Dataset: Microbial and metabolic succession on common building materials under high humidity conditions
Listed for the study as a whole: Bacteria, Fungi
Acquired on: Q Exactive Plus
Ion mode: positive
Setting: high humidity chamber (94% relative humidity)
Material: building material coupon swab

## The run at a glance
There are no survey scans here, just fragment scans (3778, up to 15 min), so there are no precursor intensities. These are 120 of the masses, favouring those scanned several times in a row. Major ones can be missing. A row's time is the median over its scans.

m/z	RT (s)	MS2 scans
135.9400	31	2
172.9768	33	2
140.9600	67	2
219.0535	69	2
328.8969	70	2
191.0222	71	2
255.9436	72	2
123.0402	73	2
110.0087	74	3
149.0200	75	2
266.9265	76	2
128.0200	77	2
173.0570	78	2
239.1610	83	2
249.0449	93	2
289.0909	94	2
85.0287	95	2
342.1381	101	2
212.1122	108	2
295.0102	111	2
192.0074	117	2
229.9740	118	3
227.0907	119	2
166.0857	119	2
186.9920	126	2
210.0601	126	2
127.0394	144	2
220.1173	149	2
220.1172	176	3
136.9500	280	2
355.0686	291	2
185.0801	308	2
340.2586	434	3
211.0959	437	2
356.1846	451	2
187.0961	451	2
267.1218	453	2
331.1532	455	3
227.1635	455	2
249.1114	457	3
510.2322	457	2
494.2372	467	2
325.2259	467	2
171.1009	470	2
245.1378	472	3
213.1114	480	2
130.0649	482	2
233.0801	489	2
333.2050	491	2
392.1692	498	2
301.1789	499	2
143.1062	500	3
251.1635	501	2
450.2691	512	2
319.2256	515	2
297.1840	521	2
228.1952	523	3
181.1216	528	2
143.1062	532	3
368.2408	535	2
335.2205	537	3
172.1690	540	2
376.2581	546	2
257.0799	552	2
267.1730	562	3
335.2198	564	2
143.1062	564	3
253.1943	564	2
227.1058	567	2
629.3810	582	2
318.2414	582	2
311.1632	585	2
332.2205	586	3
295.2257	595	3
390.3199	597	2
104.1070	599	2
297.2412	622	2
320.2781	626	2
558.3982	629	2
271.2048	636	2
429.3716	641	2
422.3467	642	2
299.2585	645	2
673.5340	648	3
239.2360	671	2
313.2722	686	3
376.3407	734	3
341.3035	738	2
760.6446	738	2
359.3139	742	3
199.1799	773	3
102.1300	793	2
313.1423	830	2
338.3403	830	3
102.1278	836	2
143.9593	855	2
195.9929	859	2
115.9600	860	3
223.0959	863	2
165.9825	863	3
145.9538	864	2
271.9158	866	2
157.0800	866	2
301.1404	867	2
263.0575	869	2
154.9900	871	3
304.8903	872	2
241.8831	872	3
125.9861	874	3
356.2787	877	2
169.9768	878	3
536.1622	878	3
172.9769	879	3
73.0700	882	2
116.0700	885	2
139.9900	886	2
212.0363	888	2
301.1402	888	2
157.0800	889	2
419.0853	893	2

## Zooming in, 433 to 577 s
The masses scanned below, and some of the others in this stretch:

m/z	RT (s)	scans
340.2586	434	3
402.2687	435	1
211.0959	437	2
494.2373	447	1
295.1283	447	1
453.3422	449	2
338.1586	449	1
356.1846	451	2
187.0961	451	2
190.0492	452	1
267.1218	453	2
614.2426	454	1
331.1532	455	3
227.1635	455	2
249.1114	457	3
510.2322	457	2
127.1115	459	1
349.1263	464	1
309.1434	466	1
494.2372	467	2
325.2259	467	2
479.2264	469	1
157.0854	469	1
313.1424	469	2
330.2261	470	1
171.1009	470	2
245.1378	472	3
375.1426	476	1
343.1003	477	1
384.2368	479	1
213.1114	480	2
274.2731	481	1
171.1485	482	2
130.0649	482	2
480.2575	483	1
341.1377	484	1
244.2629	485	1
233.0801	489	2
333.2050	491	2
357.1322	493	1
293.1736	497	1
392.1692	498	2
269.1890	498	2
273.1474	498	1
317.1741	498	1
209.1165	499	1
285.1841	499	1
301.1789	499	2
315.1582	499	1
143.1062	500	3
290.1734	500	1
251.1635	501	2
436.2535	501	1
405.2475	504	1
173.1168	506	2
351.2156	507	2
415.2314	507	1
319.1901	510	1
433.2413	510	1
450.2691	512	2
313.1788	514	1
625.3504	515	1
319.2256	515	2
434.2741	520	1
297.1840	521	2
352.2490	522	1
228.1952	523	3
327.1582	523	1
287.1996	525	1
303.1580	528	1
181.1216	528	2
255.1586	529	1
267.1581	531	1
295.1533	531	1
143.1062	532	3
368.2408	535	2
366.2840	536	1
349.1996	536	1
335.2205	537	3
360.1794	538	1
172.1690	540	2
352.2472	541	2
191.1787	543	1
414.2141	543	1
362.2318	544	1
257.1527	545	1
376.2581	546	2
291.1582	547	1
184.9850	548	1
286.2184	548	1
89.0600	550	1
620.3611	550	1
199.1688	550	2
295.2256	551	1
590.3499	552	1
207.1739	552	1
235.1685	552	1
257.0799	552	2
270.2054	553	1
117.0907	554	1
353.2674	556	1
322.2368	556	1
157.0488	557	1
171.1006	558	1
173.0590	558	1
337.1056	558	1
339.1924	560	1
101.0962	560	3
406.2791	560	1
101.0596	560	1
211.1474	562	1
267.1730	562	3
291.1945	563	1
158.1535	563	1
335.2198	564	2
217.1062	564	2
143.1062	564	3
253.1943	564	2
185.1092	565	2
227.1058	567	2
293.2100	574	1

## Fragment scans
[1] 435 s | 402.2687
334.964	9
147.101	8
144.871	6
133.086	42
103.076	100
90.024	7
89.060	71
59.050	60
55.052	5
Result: Tentatively COCCOCCOCCOCCOCCOCCOCCOCCO (C17H36O9, [M+NH4]+). Class: Organooxygen compounds.
Annotated peaks:
- 59.050: C3H7O+
- 89.060: C4H9O2+
- 103.076: C5H11O2+
- 133.086: C6H13O3+
- 147.101: C7H15O3+
Ranked candidates for C17H36O9 [M+NH4]+:
- 68% COCCOCCOCCOCCOCCOCCOCCOCCO
- 32% none of these

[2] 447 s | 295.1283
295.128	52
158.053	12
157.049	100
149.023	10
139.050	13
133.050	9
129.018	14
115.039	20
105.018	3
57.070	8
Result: Ranked ion formulas (unconfirmed): C14H19N2O5+ 0.69; C12H24O6P+ 0.31. Top candidate: [M+H]+ of C14H18N2O5. Under C14H19N2O5+: assigned ions: 157.049 C7H9O4+, 149.023 C8H5O3+, 139.050 C6H7N2O2+, 133.050 C5H9O4+, 129.018 C5H5O4+, 115.039 C5H7O3+, 57.070 C4H9+. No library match.

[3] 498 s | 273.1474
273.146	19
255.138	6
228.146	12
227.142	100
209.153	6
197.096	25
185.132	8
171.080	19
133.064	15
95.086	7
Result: Ion formula C17H21O3+; adduct and structure open.
Annotated peaks:
- 95.086: C7H11+ (C10H10O3 lost)
- 133.064: C9H9O+ (C8H12O2 lost)
- 171.080: C12H11O+ (C5H10O2 lost)
- 185.132: C14H17+ (C3H4O3 lost)
- 197.096: C14H13O+ (C3H8O2 lost)
- 227.142: C16H19O+ (CH2O2 lost)
- 255.138: C17H19O2+ (H2O lost)
- 273.146: C17H21O3+ (precursor)

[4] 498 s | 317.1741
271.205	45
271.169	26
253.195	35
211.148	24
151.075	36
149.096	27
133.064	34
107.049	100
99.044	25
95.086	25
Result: C19H25O4+; most likely C19H24O4 as [M+H]+. No structure assigned.
Annotated peaks:
- 95.086: C7H11+
- 99.044: C5H7O2+
- 107.049: C7H7O+
- 133.064: C9H9O+ (C10H16O3 lost)
- 149.096: C10H13O+ (C9H12O3 lost)
- 151.075: C9H11O2+ (C10H14O2 lost)
- 211.148: C16H19+ (C3H6O4 lost)
- 271.169: C18H23O2+ (CH2O2 lost)

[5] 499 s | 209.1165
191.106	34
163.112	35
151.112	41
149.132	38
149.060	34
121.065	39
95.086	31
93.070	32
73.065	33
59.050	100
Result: Ion formula C12H17O3+; adduct and structure open.
Annotated peaks:
- 59.050: C3H7O+ (C9H10O2 lost)
- 73.065: C4H9O+ (C8H8O2 lost)
- 93.070: C7H9+ (C5H8O3 lost)
- 95.086: C7H11+ (C5H6O3 lost)
- 121.065: C8H9O+ (C4H8O2 lost)
- 149.060: C9H9O2+ (C3H8O lost)
- 151.112: C10H15O+ (C2H2O2 lost)
- 163.112: C11H15O+ (CH2O2 lost)
- 191.106: C12H15O2+ (H2O lost)

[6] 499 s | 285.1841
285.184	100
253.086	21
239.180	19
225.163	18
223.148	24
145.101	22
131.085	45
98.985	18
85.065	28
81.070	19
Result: Ion formula C19H25O2+; adduct and structure open.
Annotated peaks:
- 81.070: C6H9+
- 85.065: C5H9O+
- 131.085: C10H11+ (C9H14O2 lost)
- 145.101: C11H13+ (C8H12O2 lost)
- 223.148: C17H19+ (C2H6O2 lost)
- 225.163: C17H21+ (C2H4O2 lost)
- 239.180: C18H23+ (CH2O2 lost)
- 285.184: C19H25O2+ (precursor)

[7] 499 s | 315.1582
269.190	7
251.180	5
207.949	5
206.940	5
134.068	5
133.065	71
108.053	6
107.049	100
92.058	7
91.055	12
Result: Tentative: Platyphyllonol (C19H22O4, [M+H]+), O=C(CCc1ccc(O)cc1)CC(O)CCc1ccc(O)cc1, or a close isomer. Compound class: Phenylpropanoids and polyketides / Diarylheptanoids.
Annotated peaks:
- 107.049: C7H7O+
- 133.065: C9H9O+ (C10H14O3 lost)

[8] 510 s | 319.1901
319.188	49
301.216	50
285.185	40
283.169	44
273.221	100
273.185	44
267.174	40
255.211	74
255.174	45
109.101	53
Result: Best ion formula, uncertain: C19H27O4+.
Annotated peaks:
- 109.101: C8H13+
- 255.174: C18H23O+ (CH2O2 + H2O lost)
- 273.185: C18H25O2+ (CH2O2 lost)
- 283.169: C19H23O2+ (2 H2O lost)
- 319.188: C19H27O4+ (precursor)

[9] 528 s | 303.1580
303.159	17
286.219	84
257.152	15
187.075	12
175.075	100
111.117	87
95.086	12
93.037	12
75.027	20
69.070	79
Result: Ion formula C18H23O4+; adduct and structure open.
Annotated peaks:
- 69.070: C5H9+
- 95.086: C7H11+
- 111.117: C8H15+ (C10H8O4 lost)
- 175.075: C11H11O2+ (C7H12O2 lost)
- 187.075: C12H11O2+ (C6H12O2 lost)
- 303.159: C18H23O4+ (precursor)

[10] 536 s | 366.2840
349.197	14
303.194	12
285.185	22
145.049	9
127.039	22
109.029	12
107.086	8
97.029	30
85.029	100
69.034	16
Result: C18H40NO6+; most likely C18H36O6 as [M+NH4]+. No structure assigned.
Annotated peaks:
- 69.034: C4H5O+
- 85.029: C4H5O2+
- 97.029: C5H5O2+
- 107.086: C8H11+
- 109.029: C6H5O2+
- 127.039: C6H7O3+
- 145.049: C6H9O4+
Ranked candidates for C18H36O6 [M+NH4]+:
- 25% Lauryl glucoside, CCCCCCCCCCCCOC1OC(CO)C(O)C(O)C1O
- 75% none of these

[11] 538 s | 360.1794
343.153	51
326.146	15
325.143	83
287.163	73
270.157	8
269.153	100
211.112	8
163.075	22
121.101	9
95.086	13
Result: C20H26NO5+; most likely C20H22O5 as [M+NH4]+. No structure assigned.
Annotated peaks:
- 95.086: C7H11+
- 121.101: C9H13+
- 163.075: C10H11O2+ (C10H15NO3 lost)
- 211.112: C15H15O+ (C5H11NO4 lost)
- 269.153: C18H21O2+ (C2H5NO3 lost)
- 287.163: C18H23O3+ (C2H3NO2 lost)
- 325.143: C20H21O4+ (H2O + NH3 lost)
- 343.153: C20H23O5+ (NH3 lost)

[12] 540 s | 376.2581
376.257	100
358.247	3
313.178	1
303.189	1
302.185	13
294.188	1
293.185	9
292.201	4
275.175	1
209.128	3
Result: Likely CC(C)(C)C(=O)Nc1cc(NC(=O)C(C)(C)C)cc(NC(=O)C(C)(C)C)c1 (C21H33N3O3, [M+H]+). Class: Benzene and substituted derivatives.
Annotated peaks:
- 209.128: C11H17N2O2+ (C10H17NO lost)
- 275.175: C16H23N2O2+ (C5H11NO lost)
- 292.201: C16H26N3O2+ (C5H8O lost)
- 293.185: C16H25N2O3+ (C5H9N lost)
- 302.185: C17H24N3O2+ (C4H10O lost)
- 358.247: C21H32N3O2+ (H2O lost)
- 376.257: C21H34N3O3+ (precursor)
Ranked candidates for C21H33N3O3 [M+H]+:
- 76% CC(C)(C)C(=O)Nc1cc(NC(=O)C(C)(C)C)cc(NC(=O)C(C)(C)C)c1
- 24% none of these

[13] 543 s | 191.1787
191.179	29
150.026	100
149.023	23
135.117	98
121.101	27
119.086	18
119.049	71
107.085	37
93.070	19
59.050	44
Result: Best ion formula, uncertain: C14H23+. This scan alone may not settle the call.

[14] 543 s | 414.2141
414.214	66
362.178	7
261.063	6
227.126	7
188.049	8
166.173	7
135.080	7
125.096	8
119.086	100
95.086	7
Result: Elutes with scan 12, and together they fit one molecule, C21H33N3O3, as [M+H]+ there and [M+K]+ here. That would make the ion C21H33KN3O3+.
Annotated peaks:
- 95.086: C7H11+
- 119.086: C9H11+
- 125.096: C8H13O+
- 135.080: C9H11O+
- 261.063: C11H14KN2O3+ (C10H19N lost)
- 414.214: C21H33KN3O3+ (precursor)

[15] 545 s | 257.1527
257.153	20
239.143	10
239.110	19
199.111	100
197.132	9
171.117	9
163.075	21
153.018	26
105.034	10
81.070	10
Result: Ion formula C17H21O2+; adduct and structure open.
Annotated peaks:
- 81.070: C6H9+ (C11H12O2 lost)
- 105.034: C7H5O+ (C10H16O lost)
- 163.075: C10H11O2+ (C7H10 lost)
- 171.117: C13H15+ (C4H6O2 lost)
- 197.132: C15H17+ (C2H4O2 lost)
- 199.111: C14H15O+ (C3H6O lost)
- 239.143: C17H19O+ (H2O lost)
- 257.153: C17H21O2+ (precursor)

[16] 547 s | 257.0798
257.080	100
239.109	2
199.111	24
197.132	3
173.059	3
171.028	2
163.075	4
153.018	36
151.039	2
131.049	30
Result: Tentatively Pinocembrin, O=C1CC(c2ccccc2)Oc2cc(O)cc(O)c21 (C15H12O4, [M+H]+). Class: Flavonoids.
Annotated peaks:
- 131.049: C9H7O+ (C6H6O3 lost)
- 151.039: C8H7O3+ (C7H6O lost)
- 153.018: C7H5O4+ (C8H8 lost)
- 173.059: C11H9O2+ (C4H4O2 lost)
- 257.080: C15H13O4+ (precursor)
Ranked candidates for C15H12O4 [M+H]+:
- 62% Pinocembrin, O=C1CC(c2ccccc2)Oc2cc(O)cc(O)c21
- 8% Pinocembrin chalcone, O=C(C=Cc1ccccc1)c1c(O)cc(O)cc1O
- 30% none of these

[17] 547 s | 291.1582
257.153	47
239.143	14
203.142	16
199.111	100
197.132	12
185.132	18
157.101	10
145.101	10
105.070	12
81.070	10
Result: C17H23O4+; most likely C17H22O4 as [M+H]+. No structure assigned.
Annotated peaks:
- 81.070: C6H9+
- 105.070: C8H9+ (C9H14O4 lost)
- 145.101: C11H13+ (C6H10O4 lost)
- 157.101: C12H13+ (C5H10O4 lost)
- 185.132: C14H17+ (C3H6O4 lost)
- 197.132: C15H17+ (C2H6O4 lost)
- 199.111: C14H15O+ (C3H8O3 lost)
- 203.142: C14H19O+ (C3H4O3 lost)

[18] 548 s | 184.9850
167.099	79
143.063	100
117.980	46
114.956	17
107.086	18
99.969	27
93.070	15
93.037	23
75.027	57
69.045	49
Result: No formula scored well. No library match.

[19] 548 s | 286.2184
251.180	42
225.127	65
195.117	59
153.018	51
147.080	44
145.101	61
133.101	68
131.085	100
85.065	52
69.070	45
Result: By mass alone: 85.065 C5H9O+, 69.070 C5H9+. No formula scored well. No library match.

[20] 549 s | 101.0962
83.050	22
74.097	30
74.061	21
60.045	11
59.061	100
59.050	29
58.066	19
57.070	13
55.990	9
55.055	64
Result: C6H13O+; most likely C6H12O as [M+H]+. No structure assigned.

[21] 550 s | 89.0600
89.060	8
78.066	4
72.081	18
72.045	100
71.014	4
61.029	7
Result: By mass alone: 61.029 C2H5O2+. No formula scored well. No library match.

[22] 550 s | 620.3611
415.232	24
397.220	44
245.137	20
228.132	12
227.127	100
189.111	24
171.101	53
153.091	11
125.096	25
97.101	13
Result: Best ion formula, uncertain: C30H54NO12+.
Annotated peaks:
- 97.101: C7H13+
- 125.096: C8H13O+
- 153.091: C9H13O2+
- 171.101: C9H15O3+
- 189.111: C9H17O4+
- 227.127: C12H19O4+
- 397.220: C21H33O7+
- 415.232: C21H35O8+

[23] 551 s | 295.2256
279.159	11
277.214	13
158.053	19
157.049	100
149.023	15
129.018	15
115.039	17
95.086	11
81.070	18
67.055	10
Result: Ion formula C18H31O3+; adduct and structure open. This scan alone may not settle the call. Much of the strong signal is not assigned to this ion.

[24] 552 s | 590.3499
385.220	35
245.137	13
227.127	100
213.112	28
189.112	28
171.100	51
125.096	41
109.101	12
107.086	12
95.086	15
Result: Best ion formula, uncertain: C29H52NO11+.
Annotated peaks:
- 95.086: C7H11+
- 107.086: C8H11+
- 109.101: C8H13+
- 125.096: C8H13O+
- 171.100: C9H15O3+
- 189.112: C9H17O4+
- 213.112: C11H17O4+
- 227.127: C12H19O4+
- 245.137: C12H21O5+
- 385.220: C20H33O7+

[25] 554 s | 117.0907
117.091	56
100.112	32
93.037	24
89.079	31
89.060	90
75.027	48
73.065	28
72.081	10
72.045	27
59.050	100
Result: Best ion formula, uncertain: C6H13O2+. May be an in-source fragment.
Annotated peaks:
- 59.050: C3H7O+ (C3H6O lost)
- 73.065: C4H9O+ (C2H4O lost)
- 89.060: C4H9O2+ (C2H4 lost)
- 117.091: C6H13O2+ (precursor)

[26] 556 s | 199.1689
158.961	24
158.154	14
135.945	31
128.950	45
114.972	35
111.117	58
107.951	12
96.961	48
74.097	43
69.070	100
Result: C12H23O2+; most likely C12H22O2 as [M+H]+. No structure assigned. Much of the strong signal is not assigned to this ion.

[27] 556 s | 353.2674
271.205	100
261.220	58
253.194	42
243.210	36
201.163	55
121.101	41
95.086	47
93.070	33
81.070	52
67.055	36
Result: Likely the lipid MG 18:3 (C21H36O4, [M+H]+).
Annotated peaks:
- 67.055: C5H7+
- 81.070: C6H9+
- 93.070: C7H9+
- 95.086: C7H11+
- 121.101: C9H13+
- 243.210: C18H27+
- 253.194: C19H25+
- 261.220: C18H29O+ (C3H8O3 lost)
- 271.205: C19H27O+

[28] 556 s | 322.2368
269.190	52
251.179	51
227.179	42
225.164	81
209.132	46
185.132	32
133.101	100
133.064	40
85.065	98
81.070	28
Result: Best ion formula, uncertain: C19H32NO3+.
Annotated peaks:
- 81.070: C6H9+
- 85.065: C5H9O+
- 133.064: C9H9O+ (C10H23NO2 lost)
- 133.101: C10H13+ (C9H19NO3 lost)
- 209.132: C16H17+
- 225.164: C17H21+
- 227.179: C17H23+
- 251.179: C19H23+
- 269.190: C19H25O+ (2 H2O + NH3 lost)

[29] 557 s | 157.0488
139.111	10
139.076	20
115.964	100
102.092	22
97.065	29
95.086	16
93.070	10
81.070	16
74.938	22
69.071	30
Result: Best ion formula, uncertain: C7H9O4+. This spectrum alone may not be enough to confirm it. Much of the strong signal is not assigned to this ion.

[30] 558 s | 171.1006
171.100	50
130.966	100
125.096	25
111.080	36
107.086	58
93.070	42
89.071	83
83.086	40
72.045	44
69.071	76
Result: Best ion formula, uncertain: C9H15O3+. May be an in-source fragment.
Annotated peaks:
- 69.071: C5H9+ (C4H6O3 lost)
- 83.086: C6H11+ (C3H4O3 lost)
- 93.070: C7H9+ (C2H6O3 lost)
- 107.086: C8H11+ (CH2O2 + H2O lost)
- 111.080: C7H11O+ (C2H4O2 lost)
- 125.096: C8H13O+ (CH2O2 lost)
- 171.100: C9H15O3+ (precursor)

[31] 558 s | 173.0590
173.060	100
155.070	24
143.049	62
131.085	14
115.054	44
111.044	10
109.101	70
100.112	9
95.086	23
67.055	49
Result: Best ion formula, uncertain: C11H9O2+.

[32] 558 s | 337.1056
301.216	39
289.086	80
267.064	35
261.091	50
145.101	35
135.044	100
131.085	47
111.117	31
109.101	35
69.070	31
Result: Likely Sesamin, c1cc2c(cc1C1OCC3C(c4ccc5c(c4)OCO5)OCC13)OCO2 (C20H18O6, [M+H-H2O]+).
Annotated peaks:
- 69.070: C5H9+
- 131.085: C10H11+
- 135.044: C8H7O2+
- 261.091: C18H13O2+ (C2H4O3 lost)
- 267.064: C16H11O4+ (C4H6O lost)
- 289.086: C19H13O3+ (CH4O2 lost)
Ranked candidates for C20H18O6 [M+H-H2O]+:
- 78% Sesamin, c1cc2c(cc1C1OCC3C(c4ccc5c(c4)OCO5)OCC13)OCO2
- 9% c1cc2c(c(C3OCC4C(c5ccc6c(c5)OCO6)OCC34)c1)OCO2
- 3% c1cc2c(c(C3OCC4C(c5cccc6c5OCO6)OCC34)c1)OCO2
- 10% none of these

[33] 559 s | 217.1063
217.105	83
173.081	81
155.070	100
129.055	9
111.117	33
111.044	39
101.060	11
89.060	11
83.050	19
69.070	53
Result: Ranked ion formulas (unconfirmed): C10H17O5+ 0.85; C9H14N4NaO+ 0.15. Top candidate: [M+H]+ of C10H16O5. Under C10H17O5+: peaks explained: 173.081 C8H13O4+, 155.070 C8H11O3+, 129.055 C6H9O3+, 111.117 C8H15+, 111.044 C6H7O2+, 101.060 C5H9O2+, 89.060 C4H9O2+, 83.050 C5H7O+, 69.070 C5H9+. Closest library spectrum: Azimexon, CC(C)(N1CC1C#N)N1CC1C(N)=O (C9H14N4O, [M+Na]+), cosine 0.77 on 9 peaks; too weak to name it.

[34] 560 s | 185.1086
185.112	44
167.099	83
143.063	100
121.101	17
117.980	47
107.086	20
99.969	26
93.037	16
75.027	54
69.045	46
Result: Precursor loses H2O to 167.099, C3H6 to 143.063. By mass alone: 121.101 C9H13+, 107.086 C8H11+. No formula scored well. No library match.

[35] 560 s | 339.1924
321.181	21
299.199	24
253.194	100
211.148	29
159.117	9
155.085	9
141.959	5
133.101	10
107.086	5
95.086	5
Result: Best ion formula, uncertain: C20H28NaO3+.
Annotated peaks:
- 95.086: C7H11+
- 107.086: C8H11+
- 133.101: C10H13+
- 155.085: C12H11+ (C8H17NaO3 lost)
- 159.117: C12H15+ (C8H13NaO3 lost)
- 211.148: C16H19+ (C4H9NaO3 lost)
- 253.194: C19H25+ (CH3NaO3 lost)
- 321.181: C20H26NaO2+ (H2O lost)
Ranked candidates for C20H28O3 [M+Na]+:
- 11% CC(C)c1ccc2c(c1)C(O)CC1C(C)(C(=O)O)CCCC21C
- 89% none of these

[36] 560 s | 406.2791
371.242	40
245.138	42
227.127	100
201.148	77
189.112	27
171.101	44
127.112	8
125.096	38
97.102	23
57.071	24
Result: Ion formula C20H40NO7+; adduct and structure open. Class: Glycerolipids.
Annotated peaks:
- 57.071: C4H9+
- 97.102: C7H13+
- 125.096: C8H13O+
- 127.112: C8H15O+
- 171.101: C9H15O3+
- 189.112: C9H17O4+
- 201.148: C11H21O3+
- 245.138: C12H21O5+ (C8H19NO2 lost)
- 371.242: C20H35O6+ (H2O + NH3 lost)

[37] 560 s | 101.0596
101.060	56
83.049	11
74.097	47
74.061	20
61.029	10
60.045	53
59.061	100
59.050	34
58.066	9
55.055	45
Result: Ion formula C5H9O2+; adduct and structure open.

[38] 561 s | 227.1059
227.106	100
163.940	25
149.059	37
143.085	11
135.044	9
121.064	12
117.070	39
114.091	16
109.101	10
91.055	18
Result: Tentatively Pinosylvin methyl ether, COc1cc(O)cc(C=Cc2ccccc2)c1 (C15H14O2, [M+H]+).
Annotated peaks:
- 91.055: C7H7+ (C8H8O2 lost)
- 117.070: C9H9+ (C6H6O2 lost)
- 121.064: C8H9O+ (C7H6O lost)
- 135.044: C8H7O2+ (C7H8 lost)
- 143.085: C11H11+ (C4H4O2 lost)
- 149.059: C9H9O2+ (C6H6 lost)
- 227.106: C15H15O2+ (precursor)
Ranked candidates for C15H14O2 [M+H]+:
- 52% Pinosylvin methyl ether, COc1cc(O)cc(C=Cc2ccccc2)c1
- 48% none of these

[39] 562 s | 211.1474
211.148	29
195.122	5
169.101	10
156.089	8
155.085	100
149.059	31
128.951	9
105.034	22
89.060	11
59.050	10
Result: Best ion formula, uncertain: C16H19+.
Annotated peaks:
- 155.085: C12H11+ (C4H8 lost)
- 169.101: C13H13+ (C3H6 lost)
- 211.148: C16H19+ (precursor)

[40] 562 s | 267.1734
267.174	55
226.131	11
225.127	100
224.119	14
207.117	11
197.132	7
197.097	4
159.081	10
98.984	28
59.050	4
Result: C19H23O+; most likely C19H22O as [M+H]+. No structure assigned.
Annotated peaks:
- 59.050: C3H7O+
- 159.081: C11H11O+ (C8H12 lost)
- 197.097: C14H13O+ (C5H10 lost)
- 197.132: C15H17+ (C4H6O lost)
- 207.117: C16H15+ (C3H8O lost)
- 224.119: C16H16O+•
- 225.127: C16H17O+ (C3H6 lost)
- 267.174: C19H23O+ (precursor)

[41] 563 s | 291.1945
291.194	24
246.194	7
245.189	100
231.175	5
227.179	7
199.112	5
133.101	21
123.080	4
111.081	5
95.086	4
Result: Ion formula C18H27O3+; adduct and structure open.
Annotated peaks:
- 95.086: C7H11+ (C11H16O3 lost)
- 111.081: C7H11O+ (C11H16O2 lost)
- 123.080: C8H11O+ (C10H16O2 lost)
- 133.101: C10H13+ (C8H14O3 lost)
- 227.179: C17H23+ (CH2O2 + H2O lost)
- 231.175: C16H23O+ (C2H4O2 lost)
- 245.189: C17H25O+ (CH2O2 lost)
- 291.194: C18H27O3+ (precursor)

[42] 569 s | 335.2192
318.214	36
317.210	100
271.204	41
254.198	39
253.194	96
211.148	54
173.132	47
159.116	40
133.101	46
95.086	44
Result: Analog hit: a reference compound | C=C1C(O)C(OC(=O)c2ccccc2)C2C(C)(C(=O)O)CCCC2(C)C1CCC(C)=CCO | [M+H-H2O]+ | delta -104.0262 | -C7H4O. 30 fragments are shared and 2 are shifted. Ion formula C20H31O4+. Treat the relationship as a lead only.
Annotated peaks:
- 95.086: C7H11+
- 133.101: C10H13+
- 159.116: C12H15+ (C8H16O4 lost)
- 173.132: C13H17+ (C7H14O4 lost)
- 253.194: C19H25+
- 271.204: C19H27O+ (CH2O2 + H2O lost)
- 317.210: C20H29O3+ (H2O lost)

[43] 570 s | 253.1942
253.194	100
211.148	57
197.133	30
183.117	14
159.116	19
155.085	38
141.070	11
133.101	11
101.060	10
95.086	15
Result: Ion formula C19H25+; adduct and structure open.
Annotated peaks:
- 95.086: C7H11+ (C12H14 lost)
- 133.101: C10H13+ (C9H12 lost)
- 141.070: C11H9+ (C8H16 lost)
- 155.085: C12H11+ (C7H14 lost)
- 159.116: C12H15+ (C7H10 lost)
- 183.117: C14H15+ (C5H10 lost)
- 197.133: C15H17+ (C4H8 lost)
- 211.148: C16H19+ (C3H6 lost)
- 253.194: C19H25+ (precursor)

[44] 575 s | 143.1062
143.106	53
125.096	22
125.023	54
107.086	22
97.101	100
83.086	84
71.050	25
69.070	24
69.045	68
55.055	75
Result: C8H15O2+; most likely C8H14O2 as [M+H]+. No structure assigned.
Annotated peaks:
- 55.055: C4H7+ (C4H8O2 lost)
- 69.070: C5H9+ (C3H6O2 lost)
- 71.050: C4H7O+ (C4H8O lost)
- 83.086: C6H11+ (C2H4O2 lost)
- 97.101: C7H13+ (CH2O2 lost)
- 107.086: C8H11+ (2 H2O lost)
- 125.096: C8H13O+ (H2O lost)
- 143.106: C8H15O2+ (precursor)
Ranked candidates for C8H14O2 [M+H]+:
- 14% CCCC1CCCC(=O)O1
- 7% Cyclohexyl acetate, CC(=O)OC1CCCCC1
- 3% hex-2-enyl acetate, CCCC=CCOC(C)=O
- 76% none of these

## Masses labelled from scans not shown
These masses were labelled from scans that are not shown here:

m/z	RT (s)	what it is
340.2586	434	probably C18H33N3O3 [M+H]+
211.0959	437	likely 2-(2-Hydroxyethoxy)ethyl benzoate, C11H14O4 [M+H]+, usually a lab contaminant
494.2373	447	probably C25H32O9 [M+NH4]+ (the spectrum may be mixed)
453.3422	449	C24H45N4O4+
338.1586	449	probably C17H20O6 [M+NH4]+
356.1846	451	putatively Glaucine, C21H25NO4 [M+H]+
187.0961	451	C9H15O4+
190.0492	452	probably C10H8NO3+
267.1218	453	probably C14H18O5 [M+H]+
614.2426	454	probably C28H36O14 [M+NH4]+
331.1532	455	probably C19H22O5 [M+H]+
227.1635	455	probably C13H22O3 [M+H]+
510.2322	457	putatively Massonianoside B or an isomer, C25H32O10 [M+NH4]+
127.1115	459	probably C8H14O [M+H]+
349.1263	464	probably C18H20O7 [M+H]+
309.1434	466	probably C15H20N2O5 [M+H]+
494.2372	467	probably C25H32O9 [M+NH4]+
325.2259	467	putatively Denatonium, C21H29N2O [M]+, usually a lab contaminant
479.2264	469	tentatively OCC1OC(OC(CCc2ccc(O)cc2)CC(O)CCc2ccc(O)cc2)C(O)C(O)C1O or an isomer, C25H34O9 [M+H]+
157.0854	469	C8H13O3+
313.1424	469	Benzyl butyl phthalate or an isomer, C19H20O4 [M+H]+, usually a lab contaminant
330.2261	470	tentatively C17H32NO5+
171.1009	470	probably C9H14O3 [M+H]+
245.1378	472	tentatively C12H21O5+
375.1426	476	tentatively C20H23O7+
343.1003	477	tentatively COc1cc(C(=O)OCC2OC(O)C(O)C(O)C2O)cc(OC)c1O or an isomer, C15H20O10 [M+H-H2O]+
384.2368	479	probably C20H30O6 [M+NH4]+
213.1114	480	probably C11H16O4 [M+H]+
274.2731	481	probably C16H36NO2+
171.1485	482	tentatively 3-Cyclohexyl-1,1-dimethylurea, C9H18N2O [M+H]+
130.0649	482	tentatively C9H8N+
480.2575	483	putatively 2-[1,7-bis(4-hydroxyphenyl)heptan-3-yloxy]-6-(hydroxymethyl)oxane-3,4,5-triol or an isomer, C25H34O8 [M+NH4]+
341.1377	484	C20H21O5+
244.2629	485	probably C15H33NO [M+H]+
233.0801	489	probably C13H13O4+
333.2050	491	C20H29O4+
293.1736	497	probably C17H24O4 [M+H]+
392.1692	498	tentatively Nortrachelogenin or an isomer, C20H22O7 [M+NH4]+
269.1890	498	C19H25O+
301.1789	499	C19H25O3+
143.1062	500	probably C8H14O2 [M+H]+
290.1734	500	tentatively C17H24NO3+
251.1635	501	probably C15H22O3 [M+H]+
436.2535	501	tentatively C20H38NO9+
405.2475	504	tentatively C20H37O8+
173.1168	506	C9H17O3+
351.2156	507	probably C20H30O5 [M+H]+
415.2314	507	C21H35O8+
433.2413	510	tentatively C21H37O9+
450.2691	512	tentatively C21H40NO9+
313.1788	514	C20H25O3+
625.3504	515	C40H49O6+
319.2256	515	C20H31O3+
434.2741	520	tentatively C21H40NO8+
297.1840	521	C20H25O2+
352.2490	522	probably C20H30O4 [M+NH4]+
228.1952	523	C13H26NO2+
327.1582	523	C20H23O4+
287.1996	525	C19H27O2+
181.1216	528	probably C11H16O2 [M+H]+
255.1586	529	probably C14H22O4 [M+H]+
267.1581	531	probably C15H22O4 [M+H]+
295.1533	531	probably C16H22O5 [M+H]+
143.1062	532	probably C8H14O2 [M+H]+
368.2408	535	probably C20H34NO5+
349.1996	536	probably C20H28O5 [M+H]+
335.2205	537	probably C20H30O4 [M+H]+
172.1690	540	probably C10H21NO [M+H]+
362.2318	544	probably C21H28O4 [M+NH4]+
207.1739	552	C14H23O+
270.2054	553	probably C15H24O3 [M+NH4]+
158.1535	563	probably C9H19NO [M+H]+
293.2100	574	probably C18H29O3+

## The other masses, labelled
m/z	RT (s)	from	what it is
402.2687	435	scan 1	tentatively COCCOCCOCCOCCOCCOCCOCCOCCO, C17H36O9 [M+NH4]+, usually a lab contaminant
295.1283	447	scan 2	no label
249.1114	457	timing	probably [M+H-H2O]+ of the molecule that gives 267.1218 (C14H18O5)
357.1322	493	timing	probably [M+H-H2O]+ of the molecule that gives 392.1692 (tentatively Nortrachelogenin or an isomer)
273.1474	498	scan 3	C17H21O3+
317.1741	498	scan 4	probably C19H24O4 [M+H]+
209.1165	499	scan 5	C12H17O3+
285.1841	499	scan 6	C19H25O2+
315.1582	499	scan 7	tentatively Platyphyllonol or an isomer, C19H22O4 [M+H]+
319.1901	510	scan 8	tentatively C19H27O4+
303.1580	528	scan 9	C18H23O4+
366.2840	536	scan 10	probably C18H36O6 [M+NH4]+
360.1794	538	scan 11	probably C20H22O5 [M+NH4]+
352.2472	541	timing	probably [M+NH4]+ of the molecule that gives 335.2205 (C20H30O4)
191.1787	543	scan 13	tentatively C14H23+
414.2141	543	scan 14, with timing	probably [M+K]+ of the molecule that gives 376.2581 (C21H33N3O3), usually a lab contaminant
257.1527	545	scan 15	C17H21O2+
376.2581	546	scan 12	likely CC(C)(C)C(=O)Nc1cc(NC(=O)C(C)(C)C)cc(NC(=O)C(C)(C)C)c1, C21H33N3O3 [M+H]+, usually a lab contaminant
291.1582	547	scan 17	probably C17H22O4 [M+H]+
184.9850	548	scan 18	no label
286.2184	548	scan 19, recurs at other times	no label (perhaps background, or a peak's tail)
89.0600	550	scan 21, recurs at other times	no label (perhaps background, or a peak's tail)
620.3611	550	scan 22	tentatively C30H54NO12+
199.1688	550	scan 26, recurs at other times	probably C12H22O2 [M+H]+ (the spectrum may be mixed) (perhaps background, or a peak's tail)
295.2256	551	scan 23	probably C18H31O3+ (the spectrum may be mixed)
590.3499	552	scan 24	tentatively C29H52NO11+
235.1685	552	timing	probably [M+H-H2O]+ of the molecule that gives 270.2054 (C15H24O3)
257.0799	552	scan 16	tentatively Pinocembrin, C15H12O4 [M+H]+
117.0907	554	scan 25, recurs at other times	tentatively C6H13O2+ (perhaps background, or a peak's tail)
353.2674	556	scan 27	likely MG 18:3, C21H36O4 [M+H]+
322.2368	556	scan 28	tentatively C19H32NO3+
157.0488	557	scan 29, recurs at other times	tentatively C7H9O4+ (the spectrum may be mixed) (perhaps background, or a peak's tail)
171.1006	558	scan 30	tentatively C9H15O3+
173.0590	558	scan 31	tentatively C11H9O2+
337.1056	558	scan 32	likely Sesamin, C20H18O6 [M+H-H2O]+
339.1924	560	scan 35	tentatively C20H28NaO3+
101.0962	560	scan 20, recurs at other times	probably C6H12O [M+H]+ (perhaps background, or a peak's tail)
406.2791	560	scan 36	C20H40NO7+
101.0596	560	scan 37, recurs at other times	probably C5H9O2+ (perhaps background, or a peak's tail)
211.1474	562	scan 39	tentatively C16H19+
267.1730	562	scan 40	probably C19H22O [M+H]+
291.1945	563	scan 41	C18H27O3+
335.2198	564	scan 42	C20H31O4+
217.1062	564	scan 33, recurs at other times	no label (perhaps background, or a peak's tail)
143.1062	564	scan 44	probably C8H14O2 [M+H]+
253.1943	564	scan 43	C19H25+
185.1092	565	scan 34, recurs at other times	no label (perhaps background, or a peak's tail)
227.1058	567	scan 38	tentatively Pinosylvin methyl ether, C15H14O2 [M+H]+

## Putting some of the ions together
- At 453 s, 2 masses probably come from one molecule, C14H18O5: 267.1218 [M+H]+ and 249.1114 [M+H-H2O]+.
- At 498 s, 2 masses probably come from one molecule, tentatively Nortrachelogenin or an isomer (C20H22O7): 392.1692 [M+NH4]+ and 357.1322 [M+H-H2O]+.
- At 537 s, 2 masses probably come from one molecule, C20H30O4: 335.2205 [M+H]+ and 352.2472 [M+NH4]+.
- At 546 s, 2 masses probably come from one molecule, likely CC(C)(C)C(=O)Nc1cc(NC(=O)C(C)(C)C)cc(NC(=O)C(C)(C)C)c1 (C21H33N3O3), usually a lab contaminant: 376.2581 [M+H]+ and 414.2141 [M+K]+.
- At 553 s, 2 masses probably come from one molecule, C15H24O3: 270.2054 [M+NH4]+ and 235.1685 [M+H-H2O]+.